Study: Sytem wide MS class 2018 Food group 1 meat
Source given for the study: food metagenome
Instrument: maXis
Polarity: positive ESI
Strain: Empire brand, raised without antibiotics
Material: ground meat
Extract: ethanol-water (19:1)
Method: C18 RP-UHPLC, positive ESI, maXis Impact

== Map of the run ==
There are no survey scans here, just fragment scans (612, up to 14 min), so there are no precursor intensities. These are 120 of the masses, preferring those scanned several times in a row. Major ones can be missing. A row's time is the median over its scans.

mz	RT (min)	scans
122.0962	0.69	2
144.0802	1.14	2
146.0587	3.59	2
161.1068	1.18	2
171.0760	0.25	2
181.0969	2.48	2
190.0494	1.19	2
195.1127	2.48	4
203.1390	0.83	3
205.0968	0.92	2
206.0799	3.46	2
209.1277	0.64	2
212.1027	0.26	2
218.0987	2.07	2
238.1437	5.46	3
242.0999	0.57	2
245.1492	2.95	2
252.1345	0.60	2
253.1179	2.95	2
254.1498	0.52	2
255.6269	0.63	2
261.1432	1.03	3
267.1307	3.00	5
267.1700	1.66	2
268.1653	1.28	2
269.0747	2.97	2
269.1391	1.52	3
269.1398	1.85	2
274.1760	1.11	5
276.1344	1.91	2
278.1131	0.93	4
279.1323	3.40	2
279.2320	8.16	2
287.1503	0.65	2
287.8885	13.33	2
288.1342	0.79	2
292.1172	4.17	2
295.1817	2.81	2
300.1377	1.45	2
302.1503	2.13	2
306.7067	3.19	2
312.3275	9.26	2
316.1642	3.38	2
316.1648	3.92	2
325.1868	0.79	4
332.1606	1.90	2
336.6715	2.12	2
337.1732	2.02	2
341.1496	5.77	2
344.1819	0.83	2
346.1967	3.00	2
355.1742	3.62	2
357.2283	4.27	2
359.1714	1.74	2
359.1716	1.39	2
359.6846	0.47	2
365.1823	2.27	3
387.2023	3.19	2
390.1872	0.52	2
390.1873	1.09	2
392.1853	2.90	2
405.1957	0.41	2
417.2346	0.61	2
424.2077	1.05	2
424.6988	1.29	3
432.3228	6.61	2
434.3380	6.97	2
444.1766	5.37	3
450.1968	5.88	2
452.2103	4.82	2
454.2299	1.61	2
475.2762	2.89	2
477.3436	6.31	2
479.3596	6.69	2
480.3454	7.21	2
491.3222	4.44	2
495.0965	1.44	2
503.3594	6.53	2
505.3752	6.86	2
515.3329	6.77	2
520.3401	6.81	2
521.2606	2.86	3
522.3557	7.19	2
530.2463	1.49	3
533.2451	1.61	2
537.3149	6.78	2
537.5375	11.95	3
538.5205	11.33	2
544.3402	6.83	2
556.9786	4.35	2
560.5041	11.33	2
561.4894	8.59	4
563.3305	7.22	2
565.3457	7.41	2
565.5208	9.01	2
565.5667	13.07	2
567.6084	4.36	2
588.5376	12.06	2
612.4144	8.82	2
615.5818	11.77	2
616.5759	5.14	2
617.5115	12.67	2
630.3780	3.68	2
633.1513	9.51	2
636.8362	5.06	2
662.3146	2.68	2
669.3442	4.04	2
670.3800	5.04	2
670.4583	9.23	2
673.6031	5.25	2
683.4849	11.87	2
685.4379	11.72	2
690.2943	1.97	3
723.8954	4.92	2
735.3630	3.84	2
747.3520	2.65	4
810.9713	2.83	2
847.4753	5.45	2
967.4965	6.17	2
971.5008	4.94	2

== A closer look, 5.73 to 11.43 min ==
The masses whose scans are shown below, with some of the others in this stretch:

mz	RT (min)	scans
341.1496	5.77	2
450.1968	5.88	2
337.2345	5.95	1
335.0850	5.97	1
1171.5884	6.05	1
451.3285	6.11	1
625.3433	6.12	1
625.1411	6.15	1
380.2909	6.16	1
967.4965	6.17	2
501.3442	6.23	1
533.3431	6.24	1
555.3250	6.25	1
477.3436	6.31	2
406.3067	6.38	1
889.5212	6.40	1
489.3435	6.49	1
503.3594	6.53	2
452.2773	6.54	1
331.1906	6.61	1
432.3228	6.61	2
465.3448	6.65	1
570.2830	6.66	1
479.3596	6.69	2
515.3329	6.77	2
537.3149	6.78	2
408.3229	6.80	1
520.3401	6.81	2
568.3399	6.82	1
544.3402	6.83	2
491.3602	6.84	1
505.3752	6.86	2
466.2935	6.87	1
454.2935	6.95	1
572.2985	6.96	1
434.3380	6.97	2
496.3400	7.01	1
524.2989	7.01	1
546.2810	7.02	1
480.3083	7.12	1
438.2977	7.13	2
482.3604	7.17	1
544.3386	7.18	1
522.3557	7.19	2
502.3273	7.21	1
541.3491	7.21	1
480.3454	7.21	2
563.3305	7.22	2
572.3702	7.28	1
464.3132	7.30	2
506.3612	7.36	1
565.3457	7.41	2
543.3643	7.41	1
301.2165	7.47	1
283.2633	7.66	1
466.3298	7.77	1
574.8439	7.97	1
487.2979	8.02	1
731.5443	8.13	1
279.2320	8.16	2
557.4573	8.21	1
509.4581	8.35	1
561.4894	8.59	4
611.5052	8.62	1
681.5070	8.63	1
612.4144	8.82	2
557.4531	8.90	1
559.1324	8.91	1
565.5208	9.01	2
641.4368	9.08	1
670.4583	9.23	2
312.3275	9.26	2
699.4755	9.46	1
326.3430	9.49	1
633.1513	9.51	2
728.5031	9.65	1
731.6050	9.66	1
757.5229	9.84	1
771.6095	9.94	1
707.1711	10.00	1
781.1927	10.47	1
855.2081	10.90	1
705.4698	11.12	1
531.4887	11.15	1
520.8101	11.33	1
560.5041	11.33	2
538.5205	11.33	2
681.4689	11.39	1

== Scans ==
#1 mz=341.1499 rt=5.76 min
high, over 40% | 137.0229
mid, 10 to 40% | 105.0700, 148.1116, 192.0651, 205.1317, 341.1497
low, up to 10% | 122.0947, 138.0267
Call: Likely formula C19H20N2O4 ([M+H]+, ion C19H21N2O4+). Likely class: Carboxylic acids and derivatives.
Annotated peaks: 105.0700 C8H9+; 137.0229 C7H5O3+; 148.1116 C10H14N+; 192.0651 C10H10NO3+; 341.1497 precursor

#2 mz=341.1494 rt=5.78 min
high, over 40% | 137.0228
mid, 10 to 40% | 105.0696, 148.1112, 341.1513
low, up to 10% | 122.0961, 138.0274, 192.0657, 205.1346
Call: Likely formula C19H20N2O4 ([M+H]+, ion C19H21N2O4+). Likely class: Carboxylic acids and derivatives.
Annotated peaks: 105.0696 C8H9+; 137.0228 C7H5O3+; 148.1112 C10H14N+; 192.0657 C10H10NO3+; 341.1513 precursor

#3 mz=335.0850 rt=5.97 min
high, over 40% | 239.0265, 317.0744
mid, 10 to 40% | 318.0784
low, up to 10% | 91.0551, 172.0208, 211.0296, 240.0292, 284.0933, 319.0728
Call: Likely formula C19H14N2O2S ([M+H]+, ion C19H15N2O2S+).
Annotated peaks: 172.0208 C10H6NS+; 239.0265 C13H7N2OS+ (loss of C6H8O); 317.0744 C19H13N2OS+ (loss of H2O)

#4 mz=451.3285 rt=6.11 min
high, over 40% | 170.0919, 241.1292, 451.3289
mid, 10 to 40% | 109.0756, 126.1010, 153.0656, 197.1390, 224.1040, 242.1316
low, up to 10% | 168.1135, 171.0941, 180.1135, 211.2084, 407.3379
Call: Likely formula C24H42N4O4 ([M+H]+, ion C24H43N4O4+). Likely class: Carboxylic acids and derivatives.
Ranked candidates for C24H42N4O4 [M+H]+: CCCCCCCCCCCCCC(=O)NCCC(=O)NC(Cc1cncn1C)C(=O)O (in silico), p=22%; other, p=78%
Annotated peaks: 109.0756 C6H9N2+; 153.0656 C7H9N2O2+; 168.1135 C8H14N3O+; 170.0919 C7H12N3O2+; 180.1135 C9H14N3O+; 197.1390 C9H17N4O+; 241.1292 C10H17N4O3+; 407.3379 C23H43N4O2+ (loss of CO2); 451.3289 precursor

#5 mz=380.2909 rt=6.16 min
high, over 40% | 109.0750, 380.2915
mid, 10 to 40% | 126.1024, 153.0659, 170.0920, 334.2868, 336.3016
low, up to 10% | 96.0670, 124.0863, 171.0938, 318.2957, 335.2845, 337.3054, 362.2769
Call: Likely formula C21H37N3O3 ([M+H]+, ion C21H38N3O3+). Likely class: Carboxylic acids and derivatives.
Ranked candidates for C21H37N3O3 [M+H]+: CCCCCCCCCCCCCC(=O)NC(Cc1cncn1C)C(=O)O (in silico), p=22%; other, p=78%
Annotated peaks: 109.0750 C6H9N2+; 124.0863 C6H10N3+; 126.1024 C6H12N3+; 153.0659 C7H9N2O2+; 170.0920 C7H12N3O2+; 334.2868 C20H36N3O+ (loss of CH2O2); 336.3016 C20H38N3O+ (loss of CO2); 380.2915 precursor

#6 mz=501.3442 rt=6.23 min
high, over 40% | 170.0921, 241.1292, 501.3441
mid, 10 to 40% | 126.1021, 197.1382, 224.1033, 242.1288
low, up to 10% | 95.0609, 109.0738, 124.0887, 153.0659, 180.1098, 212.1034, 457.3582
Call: Likely formula C28H44N4O4 ([M+H]+, ion C28H45N4O4+). Likely class: Carboxylic acids and derivatives.
Ranked candidates for C28H44N4O4 [M+H]+: CCC=CCC=CCC=CCCCCCCCC(=O)NCCC(=O)NC(Cc1cncn1C)C(=O)O (in silico), p=23%; other, p=77%
Annotated peaks: 95.0609 C5H7N2+; 126.1021 C6H12N3+; 153.0659 C7H9N2O2+; 170.0921 C7H12N3O2+; 197.1382 C9H17N4O+; 212.1034 C9H14N3O3+; 224.1033 C10H14N3O3+; 241.1292 C10H17N4O3+; 242.1288 C14H16N3O+; 501.3441 precursor

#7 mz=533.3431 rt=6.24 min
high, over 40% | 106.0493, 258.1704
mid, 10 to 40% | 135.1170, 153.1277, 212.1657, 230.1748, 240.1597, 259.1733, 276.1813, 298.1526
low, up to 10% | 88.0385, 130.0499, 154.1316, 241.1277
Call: Likely formula C26H48N2O9 ([M+H]+, ion C26H49N2O9+). Likely class: Peptidomimetics.
Ranked candidates for C26H48N2O9 [M+H]+: CCCCCCCC(O)CC(=O)NC(CO)C(=O)OC(CCCCCCC)CC(=O)NC(CO)C(=O)O (in silico), p=12%; CC(C)CCCCC(O)CC(=O)NC(CO)C(=O)OC(CCCCC(C)C)CC(=O)NC(CO)C(=O)O (in silico), p=5%; other, p=83%
Annotated peaks: 88.0385 C3H6NO2+; 106.0493 C3H8NO3+; 130.0499 C5H8NO3+; 135.1170 C10H15+; 153.1277 C10H17O+; 230.1748 C12H24NO3+; 240.1597 C13H22NO3+; 241.1277 C9H21O7+; 258.1704 C13H24NO4+; 276.1813 C13H26NO5+; 298.1526 C14H22N2O5+•

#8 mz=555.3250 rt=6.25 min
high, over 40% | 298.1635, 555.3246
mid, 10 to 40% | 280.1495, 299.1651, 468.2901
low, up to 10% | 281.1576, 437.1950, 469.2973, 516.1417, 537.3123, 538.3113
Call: Comes out with scan 7, and together they fit one molecule, C26H48N2O9, as [M+H]+ there and [M+Na]+ here. That would make the ion C26H48N2NaO9+.
Annotated peaks: 281.1576 C12H25O7+; 468.2901 C23H43NNaO7+ (loss of C3H5NO2); 537.3123 C26H46N2NaO8+ (loss of H2O); 555.3246 precursor

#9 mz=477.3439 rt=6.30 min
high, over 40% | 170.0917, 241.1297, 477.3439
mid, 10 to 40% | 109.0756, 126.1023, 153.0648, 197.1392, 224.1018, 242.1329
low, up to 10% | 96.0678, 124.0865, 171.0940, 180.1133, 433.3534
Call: Likely formula C26H44N4O4 ([M+H]+, ion C26H45N4O4+).
Ranked candidates for C26H44N4O4 [M+H]+: CCCCCCC=CCCCCCCCC(=O)NCCC(=O)NC(Cc1cncn1C)C(=O)O (in silico), p=22%; other, p=78%
Annotated peaks: 109.0756 C6H9N2+; 124.0865 C6H10N3+; 126.1023 C6H12N3+; 153.0648 C7H9N2O2+; 170.0917 C7H12N3O2+; 180.1133 C9H14N3O+; 197.1392 C9H17N4O+; 224.1018 C10H14N3O3+; 241.1297 C10H17N4O3+; 433.3534 C25H45N4O2+ (loss of CO2); 477.3439 precursor

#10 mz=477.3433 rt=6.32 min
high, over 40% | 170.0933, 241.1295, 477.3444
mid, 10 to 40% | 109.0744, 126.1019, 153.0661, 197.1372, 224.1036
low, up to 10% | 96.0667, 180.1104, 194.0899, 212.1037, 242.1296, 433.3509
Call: Likely formula C26H44N4O4 ([M+H]+, ion C26H45N4O4+).
Ranked candidates for C26H44N4O4 [M+H]+: CCCCCCC=CCCCCCCCC(=O)NCCC(=O)NC(Cc1cncn1C)C(=O)O (in silico), p=22%; other, p=78%
Annotated peaks: 126.1019 C6H12N3+; 153.0661 C7H9N2O2+; 212.1037 C9H14N3O3+; 224.1036 C10H14N3O3+; 241.1295 C10H17N4O3+; 433.3509 C25H45N4O2+ (loss of CO2); 477.3444 precursor

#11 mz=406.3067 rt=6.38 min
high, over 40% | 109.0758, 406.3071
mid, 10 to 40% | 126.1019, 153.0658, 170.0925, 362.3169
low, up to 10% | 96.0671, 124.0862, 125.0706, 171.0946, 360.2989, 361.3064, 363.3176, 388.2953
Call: Likely formula C23H39N3O3 ([M+H]+, ion C23H40N3O3+). Likely class: Carboxylic acids and derivatives.
Annotated peaks: 109.0758 C6H9N2+; 124.0862 C6H10N3+; 125.0706 C6H9N2O+; 126.1019 C6H12N3+; 153.0658 C7H9N2O2+; 170.0925 C7H12N3O2+; 360.2989 C22H38N3O+ (loss of CH2O2); 362.3169 C22H40N3O+ (loss of CO2); 388.2953 C23H38N3O2+ (loss of H2O); 406.3071 precursor

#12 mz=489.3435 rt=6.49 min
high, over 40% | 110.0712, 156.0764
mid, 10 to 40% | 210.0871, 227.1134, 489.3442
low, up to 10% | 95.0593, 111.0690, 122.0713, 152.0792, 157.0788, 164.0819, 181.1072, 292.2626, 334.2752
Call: Likely formula C27H44N4O4 ([M+H]+, ion C27H45N4O4+). Likely class: Carboxylic acids and derivatives.
Annotated peaks: 95.0593 C5H7N2+; 110.0712 C5H8N3+; 122.0713 C6H8N3+; 156.0764 C6H10N3O2+; 164.0819 C8H10N3O+; 181.1072 C8H13N4O+; 210.0871 C9H12N3O3+; 227.1134 C9H15N4O3+; 292.2626 C19H34NO+; 334.2752 C21H36NO2+; 489.3442 precursor

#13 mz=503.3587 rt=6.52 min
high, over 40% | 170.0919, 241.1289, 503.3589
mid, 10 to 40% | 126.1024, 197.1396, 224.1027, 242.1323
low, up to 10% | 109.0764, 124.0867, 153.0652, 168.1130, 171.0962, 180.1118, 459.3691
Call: Likely formula C28H46N4O4 ([M+H]+, ion C28H47N4O4+).
Ranked candidates for C28H46N4O4 [M+H]+: CCCCCC=CCC=CCCCCCCCC(=O)NCCC(=O)NC(Cc1cncn1C)C(=O)O (in silico), p=22%; other, p=78%
Annotated peaks: 109.0764 C6H9N2+; 124.0867 C6H10N3+; 126.1024 C6H12N3+; 153.0652 C7H9N2O2+; 170.0919 C7H12N3O2+; 180.1118 C9H14N3O+; 197.1396 C9H17N4O+; 224.1027 C10H14N3O3+; 241.1289 C10H17N4O3+; 459.3691 C27H47N4O2+ (loss of CO2); 503.3589 precursor

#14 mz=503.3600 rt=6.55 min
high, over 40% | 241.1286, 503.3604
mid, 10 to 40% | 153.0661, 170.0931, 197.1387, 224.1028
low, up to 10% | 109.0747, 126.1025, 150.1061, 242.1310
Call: Composition C28H47N4O4+; not identified further.
Annotated peaks: 126.1025 C6H12N3+; 153.0661 C7H9N2O2+; 197.1387 C9H17N4O+; 224.1028 C10H14N3O3+; 241.1286 C10H17N4O3+; 503.3604 precursor

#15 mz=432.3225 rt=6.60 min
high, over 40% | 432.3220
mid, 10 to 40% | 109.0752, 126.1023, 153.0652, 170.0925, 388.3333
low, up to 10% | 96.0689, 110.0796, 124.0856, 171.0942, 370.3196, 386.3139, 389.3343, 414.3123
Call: Likely formula C25H41N3O3 ([M+H]+, ion C25H42N3O3+). Likely class: Carboxylic acids and derivatives.
Annotated peaks: 109.0752 C6H9N2+; 126.1023 C6H12N3+; 153.0652 C7H9N2O2+; 170.0925 C7H12N3O2+; 370.3196 C24H40N3+ (loss of CH2O3); 386.3139 C24H40N3O+ (loss of CH2O2); 388.3333 C24H42N3O+ (loss of CO2); 414.3123 C25H40N3O2+ (loss of H2O); 432.3220 precursor

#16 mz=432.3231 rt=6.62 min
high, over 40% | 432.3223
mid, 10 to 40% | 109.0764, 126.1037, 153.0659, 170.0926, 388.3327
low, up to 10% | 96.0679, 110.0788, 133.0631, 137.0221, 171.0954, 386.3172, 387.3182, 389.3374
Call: Likely formula C25H41N3O3 ([M+H]+, ion C25H42N3O3+). Likely class: Carboxylic acids and derivatives.
Annotated peaks: 109.0764 C6H9N2+; 153.0659 C7H9N2O2+; 170.0926 C7H12N3O2+; 386.3172 C24H40N3O+ (loss of CH2O2); 388.3327 C24H42N3O+ (loss of CO2); 432.3223 precursor

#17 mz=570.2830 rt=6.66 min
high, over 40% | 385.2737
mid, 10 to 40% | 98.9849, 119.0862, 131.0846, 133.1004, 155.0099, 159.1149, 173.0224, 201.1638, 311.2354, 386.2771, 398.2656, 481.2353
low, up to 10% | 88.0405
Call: [M+H]+ of C28H44NO9P. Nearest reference: LPS 22:6; the fit is partial. (lysophosphatidylserine).
Annotated peaks: 98.9849 H4O4P+; 119.0862 C9H11+; 131.0846 C10H11+; 133.1004 C10H13+; 155.0099 C3H8O5P+; 201.1638 C15H21+; 385.2737 C25H37O3+

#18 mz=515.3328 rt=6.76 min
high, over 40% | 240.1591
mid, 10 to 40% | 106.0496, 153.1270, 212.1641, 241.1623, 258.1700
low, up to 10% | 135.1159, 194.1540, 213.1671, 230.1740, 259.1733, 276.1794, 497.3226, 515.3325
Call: Composition C26H47N2O8+; not identified further. Likely class: Macrolides and analogues.
Annotated peaks: 106.0496 C3H8NO3+; 135.1159 C10H15+; 153.1270 C10H17O+; 194.1540 C12H20NO+; 212.1641 C12H22NO2+; 230.1740 C12H24NO3+; 240.1591 C13H22NO3+; 258.1700 C13H24NO4+; 276.1794 C13H26NO5+; 497.3226 C26H45N2O7+ (loss of H2O); 515.3325 precursor

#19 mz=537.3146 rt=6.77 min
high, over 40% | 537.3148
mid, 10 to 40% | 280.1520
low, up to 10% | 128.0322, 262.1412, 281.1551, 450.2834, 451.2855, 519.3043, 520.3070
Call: Composition C26H46N2NaO8+; not identified further. Likely class: Macrolides and analogues.
Annotated peaks: 128.0322 C3H7NNaO3+; 262.1412 C13H21NNaO3+; 280.1520 C13H23NNaO4+; 519.3043 C26H44N2NaO7+ (loss of H2O); 537.3148 precursor

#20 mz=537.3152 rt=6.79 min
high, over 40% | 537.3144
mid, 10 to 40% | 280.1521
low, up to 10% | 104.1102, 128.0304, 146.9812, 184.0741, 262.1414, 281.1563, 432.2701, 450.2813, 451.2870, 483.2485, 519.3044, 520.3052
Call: Composition C26H46N2NaO8+; not identified further. Likely class: Macrolides and analogues.
Annotated peaks: 262.1414 C13H21NNaO3+; 280.1521 C13H23NNaO4+; 432.2701 C23H39NNaO5+; 450.2813 C23H41NNaO6+ (loss of C3H5NO2); 519.3044 C26H44N2NaO7+ (loss of H2O); 537.3144 precursor

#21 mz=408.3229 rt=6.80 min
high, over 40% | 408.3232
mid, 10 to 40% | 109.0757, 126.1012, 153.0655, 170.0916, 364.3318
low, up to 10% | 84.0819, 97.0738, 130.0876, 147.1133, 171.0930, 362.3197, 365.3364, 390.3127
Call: Likely formula C23H41N3O3 ([M+H]+, ion C23H42N3O3+). Likely class: Carboxylic acids and derivatives.
Ranked candidates for C23H41N3O3 [M+H]+: CCCCCCCCCCCCCCCC(=O)NC(Cc1cncn1C)C(=O)O (in silico), p=22%; other, p=78%
Annotated peaks: 109.0757 C6H9N2+; 147.1133 C6H15N2O2+; 153.0655 C7H9N2O2+; 170.0916 C7H12N3O2+; 364.3318 C22H42N3O+ (loss of CO2); 390.3127 C23H40N3O2+ (loss of H2O); 408.3232 precursor

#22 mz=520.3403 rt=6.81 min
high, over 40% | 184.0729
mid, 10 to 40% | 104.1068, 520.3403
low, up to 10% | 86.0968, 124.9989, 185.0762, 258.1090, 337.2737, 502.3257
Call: Fragments are those of a lysophosphatidylcholine. Mass fits LPC 18:2, C26H50NO7P, as [M+H]+.
Annotated peaks: 104.1068 C5H14NO+; 124.9989 C2H6O4P+; 184.0729 C5H15NO4P+; 502.3257 C26H49NO6P+ (loss of H2O); 520.3403 precursor

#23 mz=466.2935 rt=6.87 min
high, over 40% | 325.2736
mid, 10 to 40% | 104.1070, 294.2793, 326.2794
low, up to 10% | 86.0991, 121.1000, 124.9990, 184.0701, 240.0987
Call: Composition C22H45NO7P+; not identified further. Likely class: Glycerophospholipids.
Annotated peaks: 104.1070 C5H14NO+; 121.1000 C9H13+; 124.9990 C2H6O4P+; 240.0987 C8H19NO5P+; 294.2793 C19H36NO+; 325.2736 C20H37O3+

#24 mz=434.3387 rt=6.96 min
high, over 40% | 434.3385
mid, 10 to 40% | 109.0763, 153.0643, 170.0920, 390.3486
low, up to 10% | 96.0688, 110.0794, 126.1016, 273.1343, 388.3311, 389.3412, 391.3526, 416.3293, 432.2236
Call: Likely formula C25H43N3O3 ([M+H]+, ion C25H44N3O3+). Likely class: Carboxylic acids and derivatives.
Annotated peaks: 109.0763 C6H9N2+; 126.1016 C6H12N3+; 170.0920 C7H12N3O2+; 388.3311 C24H42N3O+ (loss of CH2O2); 390.3486 C24H44N3O+ (loss of CO2); 434.3385 precursor

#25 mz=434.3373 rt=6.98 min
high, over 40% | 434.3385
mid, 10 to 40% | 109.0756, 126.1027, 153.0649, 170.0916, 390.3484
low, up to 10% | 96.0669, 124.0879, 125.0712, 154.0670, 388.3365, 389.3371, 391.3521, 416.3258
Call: Likely formula C25H43N3O3 ([M+H]+, ion C25H44N3O3+). Likely class: Carboxylic acids and derivatives.
Annotated peaks: 109.0756 C6H9N2+; 125.0712 C6H9N2O+; 126.1027 C6H12N3+; 153.0649 C7H9N2O2+; 170.0916 C7H12N3O2+; 390.3484 C24H44N3O+ (loss of CO2); 416.3258 C25H42N3O2+ (loss of H2O)

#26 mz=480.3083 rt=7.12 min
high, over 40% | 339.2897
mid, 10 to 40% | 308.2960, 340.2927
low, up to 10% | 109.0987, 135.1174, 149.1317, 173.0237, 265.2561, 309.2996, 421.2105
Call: Lipid: LPE 18:1 (C23H46NO7P, [M+H]+). The chain is known only by its carbons and double bonds.
Annotated peaks: 135.1174 C10H15+; 308.2960 C20H38NO+; 339.2897 C21H39O3+

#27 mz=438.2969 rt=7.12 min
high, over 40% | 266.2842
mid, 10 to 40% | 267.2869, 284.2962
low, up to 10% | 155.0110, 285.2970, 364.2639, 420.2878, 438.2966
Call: Lipid LPE O-16:1 (C21H44NO6P, [M+H]+), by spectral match. Compound class: ether lysophosphatidylethanolamine.
Annotated peaks: 155.0110 C3H8O5P+; 266.2842 C18H36N+; 284.2962 C18H38NO+; 420.2878 C21H43NO5P+ (loss of H2O); 438.2966 precursor

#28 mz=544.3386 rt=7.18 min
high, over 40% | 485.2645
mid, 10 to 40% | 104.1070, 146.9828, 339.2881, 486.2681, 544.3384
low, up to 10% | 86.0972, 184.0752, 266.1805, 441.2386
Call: Likely formula C26H52NO7P ([M+Na]+, ion C26H52NNaO7P+). Likely class: Glycerophospholipids.
Annotated peaks: 104.1070 C5H14NO+; 485.2645 C23H43NaO7P+ (loss of C3H9N); 544.3384 precursor

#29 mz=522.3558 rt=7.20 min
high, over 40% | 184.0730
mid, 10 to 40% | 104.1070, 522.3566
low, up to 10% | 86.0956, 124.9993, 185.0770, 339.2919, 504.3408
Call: Appears at about the same time as scan 28, and the two masses fit one molecule, C26H52NO7P, as [M+Na]+ there and [M+H]+ here. lysophosphatidylcholine; LPC 18:1; C26H52NO7P; [M+H]+.
Annotated peaks: 104.1070 C5H14NO+; 124.9993 C2H6O4P+; 184.0730 C5H15NO4P+; 522.3566 precursor

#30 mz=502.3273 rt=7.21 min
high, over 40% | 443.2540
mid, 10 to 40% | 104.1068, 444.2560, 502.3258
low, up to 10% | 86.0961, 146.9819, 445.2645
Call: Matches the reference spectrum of LPC O-16:1: C24H50NO6P, ion [M+Na]+. Compound class: ether lysophosphatidylcholine.
Annotated peaks: 86.0961 C5H12N+; 104.1068 C5H14NO+; 146.9819 C2H5NaO4P+; 443.2540 C21H41NaO6P+ (loss of C3H9N); 502.3258 precursor

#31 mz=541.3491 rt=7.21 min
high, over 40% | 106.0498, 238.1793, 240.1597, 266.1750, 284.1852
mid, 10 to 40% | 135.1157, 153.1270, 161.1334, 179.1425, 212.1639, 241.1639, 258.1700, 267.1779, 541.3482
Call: Likely formula C28H48N2O8 ([M+H]+, ion C28H49N2O8+).
Ranked candidates for C28H48N2O8 [M+H]+: Serratamolide B, CCCCCCC=CCC1CC(O)=NC(CO)C(=O)OC(CCCCCCC)CC(O)=NC(CO)C(=O)O1, p=20%; other, p=80%
Annotated peaks: 106.0498 C3H8NO3+; 135.1157 C10H15+; 153.1270 C10H17O+; 179.1425 C12H19O+; 212.1639 C12H22NO2+; 238.1793 C14H24NO2+; 240.1597 C13H22NO3+; 258.1700 C13H24NO4+; 266.1750 C15H24NO3+; 284.1852 C15H26NO4+; 541.3482 precursor

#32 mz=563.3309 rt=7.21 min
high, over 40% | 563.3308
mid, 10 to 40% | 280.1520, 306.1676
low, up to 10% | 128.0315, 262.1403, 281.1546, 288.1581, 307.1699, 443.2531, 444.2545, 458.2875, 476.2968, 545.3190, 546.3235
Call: Elutes with scan 31, and the two masses fit one molecule, C28H48N2O8, as [M+H]+ there and [M+Na]+ here. That would make the ion C28H48N2NaO8+.
Annotated peaks: 128.0315 C3H7NNaO3+; 262.1403 C13H21NNaO3+; 280.1520 C13H23NNaO4+; 476.2968 C25H43NNaO6+ (loss of C3H5NO2); 545.3190 C28H46N2NaO7+ (loss of H2O); 563.3308 precursor

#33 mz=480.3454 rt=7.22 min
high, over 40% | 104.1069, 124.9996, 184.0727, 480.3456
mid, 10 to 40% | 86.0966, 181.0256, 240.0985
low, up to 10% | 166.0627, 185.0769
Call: Appears at about the same time as scan 30, and together they fit one molecule, C24H50NO6P, as [M+Na]+ there and [M+H]+ here. That would make the ion C24H51NO6P+.
Annotated peaks: 86.0966 C5H12N+; 104.1069 C5H14NO+; 124.9996 C2H6O4P+; 166.0627 C5H13NO3P+; 181.0256 C5H10O5P+; 184.0727 C5H15NO4P+; 240.0985 C8H19NO5P+; 480.3456 precursor

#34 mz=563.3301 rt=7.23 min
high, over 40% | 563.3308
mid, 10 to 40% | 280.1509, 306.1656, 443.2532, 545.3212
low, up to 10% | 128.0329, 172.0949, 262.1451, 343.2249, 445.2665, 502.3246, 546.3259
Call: Comes out with scan 31, and together they fit one molecule, C28H48N2O8, as [M+H]+ there and [M+Na]+ here. That would make the ion C28H48N2NaO8+.
Annotated peaks: 172.0949 C6H15NNaO3+; 280.1509 C13H23NNaO4+; 306.1656 C15H25NNaO4+; 545.3212 C28H46N2NaO7+ (loss of H2O); 546.3259 C28H47N2NaO7+•; 563.3308 precursor

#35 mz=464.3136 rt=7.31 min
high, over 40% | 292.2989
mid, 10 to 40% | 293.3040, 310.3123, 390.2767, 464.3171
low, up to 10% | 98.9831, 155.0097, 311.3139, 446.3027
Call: Likely formula C23H46NO6P ([M+H]+, ion C23H47NO6P+). Likely class: Glycerophospholipids.
Ranked candidates for C23H46NO6P [M+H]+: CCCCCC=CCC=CCCCCCCCCNCCOP(=O)(O)OCC(O)CO (in silico), p=14%; other, p=86%
Annotated peaks: 155.0097 C3H8O5P+; 292.2989 C20H38N+; 390.2767 C20H41NO4P+ (loss of C3H6O2); 446.3027 C23H45NO5P+ (loss of H2O); 464.3171 precursor

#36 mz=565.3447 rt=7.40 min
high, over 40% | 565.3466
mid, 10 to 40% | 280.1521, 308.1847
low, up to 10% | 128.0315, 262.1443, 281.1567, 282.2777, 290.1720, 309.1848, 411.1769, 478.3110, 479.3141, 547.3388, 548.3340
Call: Likely formula C28H50N2O8 ([M+Na]+, ion C28H50N2NaO8+). Likely class: Macrolides and analogues.
Ranked candidates for C28H50N2O8 [M+Na]+: Serratamolide C, CCCCCCCCCC1CC(=O)NC(CO)C(=O)OC(CCCCCCC)CC(=O)NC(CO)C(=O)O1, p=28%; other, p=72%
Annotated peaks: 128.0315 C3H7NNaO3+; 262.1443 C15H20NO3+; 280.1521 C13H23NNaO4+; 282.2777 C18H36NO+; 290.1720 C15H25NNaO3+; 309.1848 C21H25O2+; 478.3110 C25H45NNaO6+ (loss of C3H5NO2); 565.3466 precursor

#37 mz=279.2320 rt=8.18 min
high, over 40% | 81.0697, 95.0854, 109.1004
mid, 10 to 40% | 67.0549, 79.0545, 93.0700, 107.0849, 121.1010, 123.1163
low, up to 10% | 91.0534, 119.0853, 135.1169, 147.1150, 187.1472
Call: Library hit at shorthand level: FA 18:3 | C18H30O2 | [M+H]+. Double-bond position and branching are not determined. Compound class: fatty acid.
Annotated peaks: 67.0549 C5H7+; 79.0545 C6H7+; 81.0697 C6H9+; 91.0534 C7H7+; 93.0700 C7H9+; 95.0854 C7H11+; 107.0849 C8H11+; 109.1004 C8H13+; 119.0853 C9H11+; 121.1010 C9H13+; 123.1163 C9H15+; 135.1169 C10H15+

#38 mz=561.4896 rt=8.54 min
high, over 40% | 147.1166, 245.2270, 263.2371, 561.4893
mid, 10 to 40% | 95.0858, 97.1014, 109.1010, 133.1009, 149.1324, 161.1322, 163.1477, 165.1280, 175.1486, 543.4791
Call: Composition C36H65O4+; not identified further. Likely class: Fatty Acyls.
Annotated peaks: 95.0858 C7H11+; 97.1014 C7H13+; 109.1010 C8H13+; 133.1009 C10H13+; 147.1166 C11H15+; 149.1324 C11H17+; 161.1322 C12H17+; 163.1477 C12H19+; 165.1280 C11H17O+; 175.1486 C13H19+; 245.2270 C18H29+; 263.2371 C18H31O+; 543.4791 C36H63O3+ (loss of H2O); 561.4893 precursor

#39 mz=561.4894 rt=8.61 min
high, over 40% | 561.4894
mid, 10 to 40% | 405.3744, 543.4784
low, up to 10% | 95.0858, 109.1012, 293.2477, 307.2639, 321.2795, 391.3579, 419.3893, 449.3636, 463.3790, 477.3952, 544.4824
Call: Composition C36H65O4+; not identified further. Likely class: Fatty Acyls.
Annotated peaks: 95.0858 C7H11+; 109.1012 C8H13+; 293.2477 C19H33O2+; 307.2639 C20H35O2+; 321.2795 C21H37O2+; 391.3579 C26H47O2+; 405.3744 C27H49O2+; 419.3893 C28H51O2+; 449.3636 C28H49O4+; 463.3790 C29H51O4+ (loss of C7H14); 477.3952 C30H53O4+ (loss of C6H12); 543.4784 C36H63O3+ (loss of H2O); 561.4894 precursor

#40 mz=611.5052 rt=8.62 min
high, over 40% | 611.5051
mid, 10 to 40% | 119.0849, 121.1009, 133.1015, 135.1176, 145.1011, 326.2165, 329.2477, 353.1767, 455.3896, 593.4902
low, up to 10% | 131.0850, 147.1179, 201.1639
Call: Ion formula probably C40H67O4+.
Annotated peaks: 119.0849 C9H11+; 121.1009 C9H13+; 131.0850 C10H11+; 133.1015 C10H13+; 135.1176 C10H15+; 145.1011 C11H13+; 201.1639 C15H21+; 329.2477 C22H33O2+; 455.3896 C31H51O2+; 593.4902 C40H65O3+ (loss of H2O); 611.5051 precursor

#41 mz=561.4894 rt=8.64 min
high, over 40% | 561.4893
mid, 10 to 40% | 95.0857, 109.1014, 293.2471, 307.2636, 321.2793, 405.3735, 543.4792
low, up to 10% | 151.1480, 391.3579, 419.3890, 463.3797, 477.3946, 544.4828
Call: Composition C36H65O4+; not identified further. Likely class: Fatty Acyls.
Annotated peaks: 95.0857 C7H11+; 109.1014 C8H13+; 151.1480 C11H19+; 293.2471 C19H33O2+; 307.2636 C20H35O2+; 321.2793 C21H37O2+; 391.3579 C26H47O2+; 405.3735 C27H49O2+; 419.3890 C28H51O2+; 463.3797 C29H51O4+ (loss of C7H14); 477.3946 C30H53O4+ (loss of C6H12); 543.4792 C36H63O3+ (loss of H2O); 561.4893 precursor

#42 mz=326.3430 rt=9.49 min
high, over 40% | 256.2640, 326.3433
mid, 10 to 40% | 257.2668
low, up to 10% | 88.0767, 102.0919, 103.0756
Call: Likely formula C21H43NO ([M+H]+, ion C21H44NO+). Likely class: Fatty Acyls.
Ranked candidates for C21H43NO [M+H]+: amylamine-C16:0, CCCCCCCCCCCCCCCC(=O)NCCCCC, p=16%; N-(3-methylbutyl)hexadecanamide, CCCCCCCCCCCCCCCC(=O)NCCC(C)C, p=10%; CCCCCCCCCCCCCCCC(=O)NCC(C)CC (in silico), p=6%; other, p=68%
Annotated peaks: 102.0919 C5H12NO+; 256.2640 C16H34NO+ (loss of C5H10); 326.3433 precursor

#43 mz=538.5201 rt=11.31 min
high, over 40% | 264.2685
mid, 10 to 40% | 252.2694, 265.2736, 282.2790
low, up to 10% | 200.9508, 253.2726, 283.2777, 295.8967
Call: [M+H]+ of Cer 18:1;O2/16:0, C34H67NO3 (rule-based lipid annotation).
Annotated peaks: 252.2694 C17H34N+; 264.2685 C18H34N+; 282.2790 C18H36NO+

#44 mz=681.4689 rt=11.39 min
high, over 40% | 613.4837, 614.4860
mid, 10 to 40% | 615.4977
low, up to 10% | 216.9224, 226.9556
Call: Ranked ion formulas (unconfirmed): C39H70O5PS+ 0.10. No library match.

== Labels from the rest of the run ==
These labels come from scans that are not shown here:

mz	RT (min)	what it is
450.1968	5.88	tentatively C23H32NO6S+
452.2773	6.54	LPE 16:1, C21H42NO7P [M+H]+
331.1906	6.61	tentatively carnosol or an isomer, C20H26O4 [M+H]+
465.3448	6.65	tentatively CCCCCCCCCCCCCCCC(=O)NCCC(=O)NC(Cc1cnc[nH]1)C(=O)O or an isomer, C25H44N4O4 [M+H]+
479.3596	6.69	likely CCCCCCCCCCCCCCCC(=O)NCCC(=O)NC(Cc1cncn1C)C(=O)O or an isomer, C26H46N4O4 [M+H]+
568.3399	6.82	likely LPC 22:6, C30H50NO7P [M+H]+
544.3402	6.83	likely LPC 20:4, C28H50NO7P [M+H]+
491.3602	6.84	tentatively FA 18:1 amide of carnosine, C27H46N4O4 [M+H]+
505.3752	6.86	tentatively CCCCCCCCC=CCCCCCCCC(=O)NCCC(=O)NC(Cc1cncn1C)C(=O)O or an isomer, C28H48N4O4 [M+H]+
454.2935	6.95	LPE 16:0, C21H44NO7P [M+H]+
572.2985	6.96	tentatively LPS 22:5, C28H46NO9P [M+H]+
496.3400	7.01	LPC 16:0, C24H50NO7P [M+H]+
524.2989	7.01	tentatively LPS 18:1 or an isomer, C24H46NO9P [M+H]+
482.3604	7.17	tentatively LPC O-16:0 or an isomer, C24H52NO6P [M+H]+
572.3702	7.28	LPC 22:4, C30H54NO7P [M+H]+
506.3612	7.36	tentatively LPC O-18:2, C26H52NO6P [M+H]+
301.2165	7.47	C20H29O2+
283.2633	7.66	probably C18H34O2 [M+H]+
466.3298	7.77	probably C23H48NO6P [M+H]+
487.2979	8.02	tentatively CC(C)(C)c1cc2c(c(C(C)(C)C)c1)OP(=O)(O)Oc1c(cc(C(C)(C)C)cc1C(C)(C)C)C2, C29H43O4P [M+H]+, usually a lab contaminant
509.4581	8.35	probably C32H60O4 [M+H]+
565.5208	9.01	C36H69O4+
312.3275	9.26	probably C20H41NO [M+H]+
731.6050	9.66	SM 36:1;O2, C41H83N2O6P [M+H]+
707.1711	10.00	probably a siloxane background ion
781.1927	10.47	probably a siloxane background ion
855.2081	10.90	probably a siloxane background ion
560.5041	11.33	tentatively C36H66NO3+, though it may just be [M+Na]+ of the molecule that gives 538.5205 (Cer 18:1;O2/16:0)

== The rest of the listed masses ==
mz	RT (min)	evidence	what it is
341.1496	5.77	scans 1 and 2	probably C19H20N2O4 [M+H]+
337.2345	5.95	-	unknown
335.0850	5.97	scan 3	probably C19H14N2O2S [M+H]+
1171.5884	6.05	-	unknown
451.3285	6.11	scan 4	probably C24H42N4O4 [M+H]+
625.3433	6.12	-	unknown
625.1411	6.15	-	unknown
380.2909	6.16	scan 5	probably C21H37N3O3 [M+H]+
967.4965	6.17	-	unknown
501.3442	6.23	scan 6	probably C28H44N4O4 [M+H]+
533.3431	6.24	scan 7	probably C26H48N2O9 [M+H]+
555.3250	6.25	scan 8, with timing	probably [M+Na]+ of the molecule that gives 533.3431 (C26H48N2O9)
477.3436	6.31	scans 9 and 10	probably C26H44N4O4 [M+H]+
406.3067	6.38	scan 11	probably C23H39N3O3 [M+H]+
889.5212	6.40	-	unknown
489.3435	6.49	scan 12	probably C27H44N4O4 [M+H]+
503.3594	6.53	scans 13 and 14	probably C28H46N4O4 [M+H]+
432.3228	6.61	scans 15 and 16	probably C25H41N3O3 [M+H]+
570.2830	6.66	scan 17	tentatively LPS 22:6 or an isomer, C28H44NO9P [M+H]+
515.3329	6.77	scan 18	C26H47N2O8+
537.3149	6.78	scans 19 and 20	C26H46N2NaO8+
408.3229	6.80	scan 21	probably C23H41N3O3 [M+H]+
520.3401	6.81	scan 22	LPC 18:2, C26H50NO7P [M+H]+
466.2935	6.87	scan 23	C22H45NO7P+
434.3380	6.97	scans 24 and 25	probably C25H43N3O3 [M+H]+
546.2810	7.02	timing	probably [M+Na]+ of the molecule that gives 524.2989 (tentatively LPS 18:1 or an isomer)
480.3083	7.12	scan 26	LPE 18:1, C23H46NO7P [M+H]+
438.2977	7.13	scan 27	putatively LPE O-16:1, C21H44NO6P [M+H]+
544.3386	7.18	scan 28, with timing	probably [M+Na]+ of the molecule that gives 522.3557 (LPC 18:1)
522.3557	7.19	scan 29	LPC 18:1, C26H52NO7P [M+H]+
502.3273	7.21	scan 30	putatively LPC O-16:1, C24H50NO6P [M+Na]+
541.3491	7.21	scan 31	probably C28H48N2O8 [M+H]+
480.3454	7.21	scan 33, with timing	probably [M+H]+ of the molecule that gives 502.3273 (putatively LPC O-16:1)
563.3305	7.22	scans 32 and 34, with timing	probably [M+Na]+ of the molecule that gives 541.3491 (C28H48N2O8)
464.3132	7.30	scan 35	probably C23H46NO6P [M+H]+
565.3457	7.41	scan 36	probably C28H50N2O8 [M+Na]+
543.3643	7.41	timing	probably [M+H]+ of the molecule that gives 565.3457 (C28H50N2O8)
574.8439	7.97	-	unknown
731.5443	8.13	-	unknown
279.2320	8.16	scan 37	putatively FA 18:3, C18H30O2 [M+H]+
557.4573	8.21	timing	probably [2M+H]+ of the molecule that gives 279.2320 (putatively FA 18:3)
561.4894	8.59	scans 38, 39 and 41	C36H65O4+
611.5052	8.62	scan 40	tentatively C40H67O4+
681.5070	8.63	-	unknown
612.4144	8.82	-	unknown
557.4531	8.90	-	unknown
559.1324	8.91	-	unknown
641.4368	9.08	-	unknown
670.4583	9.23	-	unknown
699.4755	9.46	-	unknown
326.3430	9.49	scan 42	probably C21H43NO [M+H]+
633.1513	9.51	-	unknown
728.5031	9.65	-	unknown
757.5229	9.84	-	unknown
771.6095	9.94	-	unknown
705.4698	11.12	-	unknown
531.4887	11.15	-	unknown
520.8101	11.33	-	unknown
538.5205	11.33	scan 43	Cer 18:1;O2/16:0, C34H67NO3 [M+H]+
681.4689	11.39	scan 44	unknown

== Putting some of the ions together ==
- At 6.24 min, 2 masses probably come from one molecule, C26H48N2O9: 533.3431 [M+H]+ and 555.3250 [M+Na]+.
- At 7.01 min, 2 masses probably come from one molecule, tentatively LPS 18:1 or an isomer (C24H46NO9P): 524.2989 [M+H]+ and 546.2810 [M+Na]+.
- At 7.19 min, 2 masses probably come from one molecule, LPC 18:1 (C26H52NO7P): 522.3557 [M+H]+ and 544.3386 [M+Na]+.
- At 7.21 min, 2 masses probably come from one molecule, putatively LPC O-16:1 (C24H50NO6P): 502.3273 [M+Na]+ and 480.3454 [M+H]+.
- At 7.21 min, 2 masses probably come from one molecule, C28H48N2O8: 541.3491 [M+H]+ and 563.3305 [M+Na]+.
- At 7.41 min, 2 masses probably come from one molecule, C28H50N2O8: 565.3457 [M+Na]+ and 543.3643 [M+H]+.
- At 8.16 min, 2 masses probably come from one molecule, putatively FA 18:3 (C18H30O2): 279.2320 [M+H]+ and 557.4573 [2M+H]+.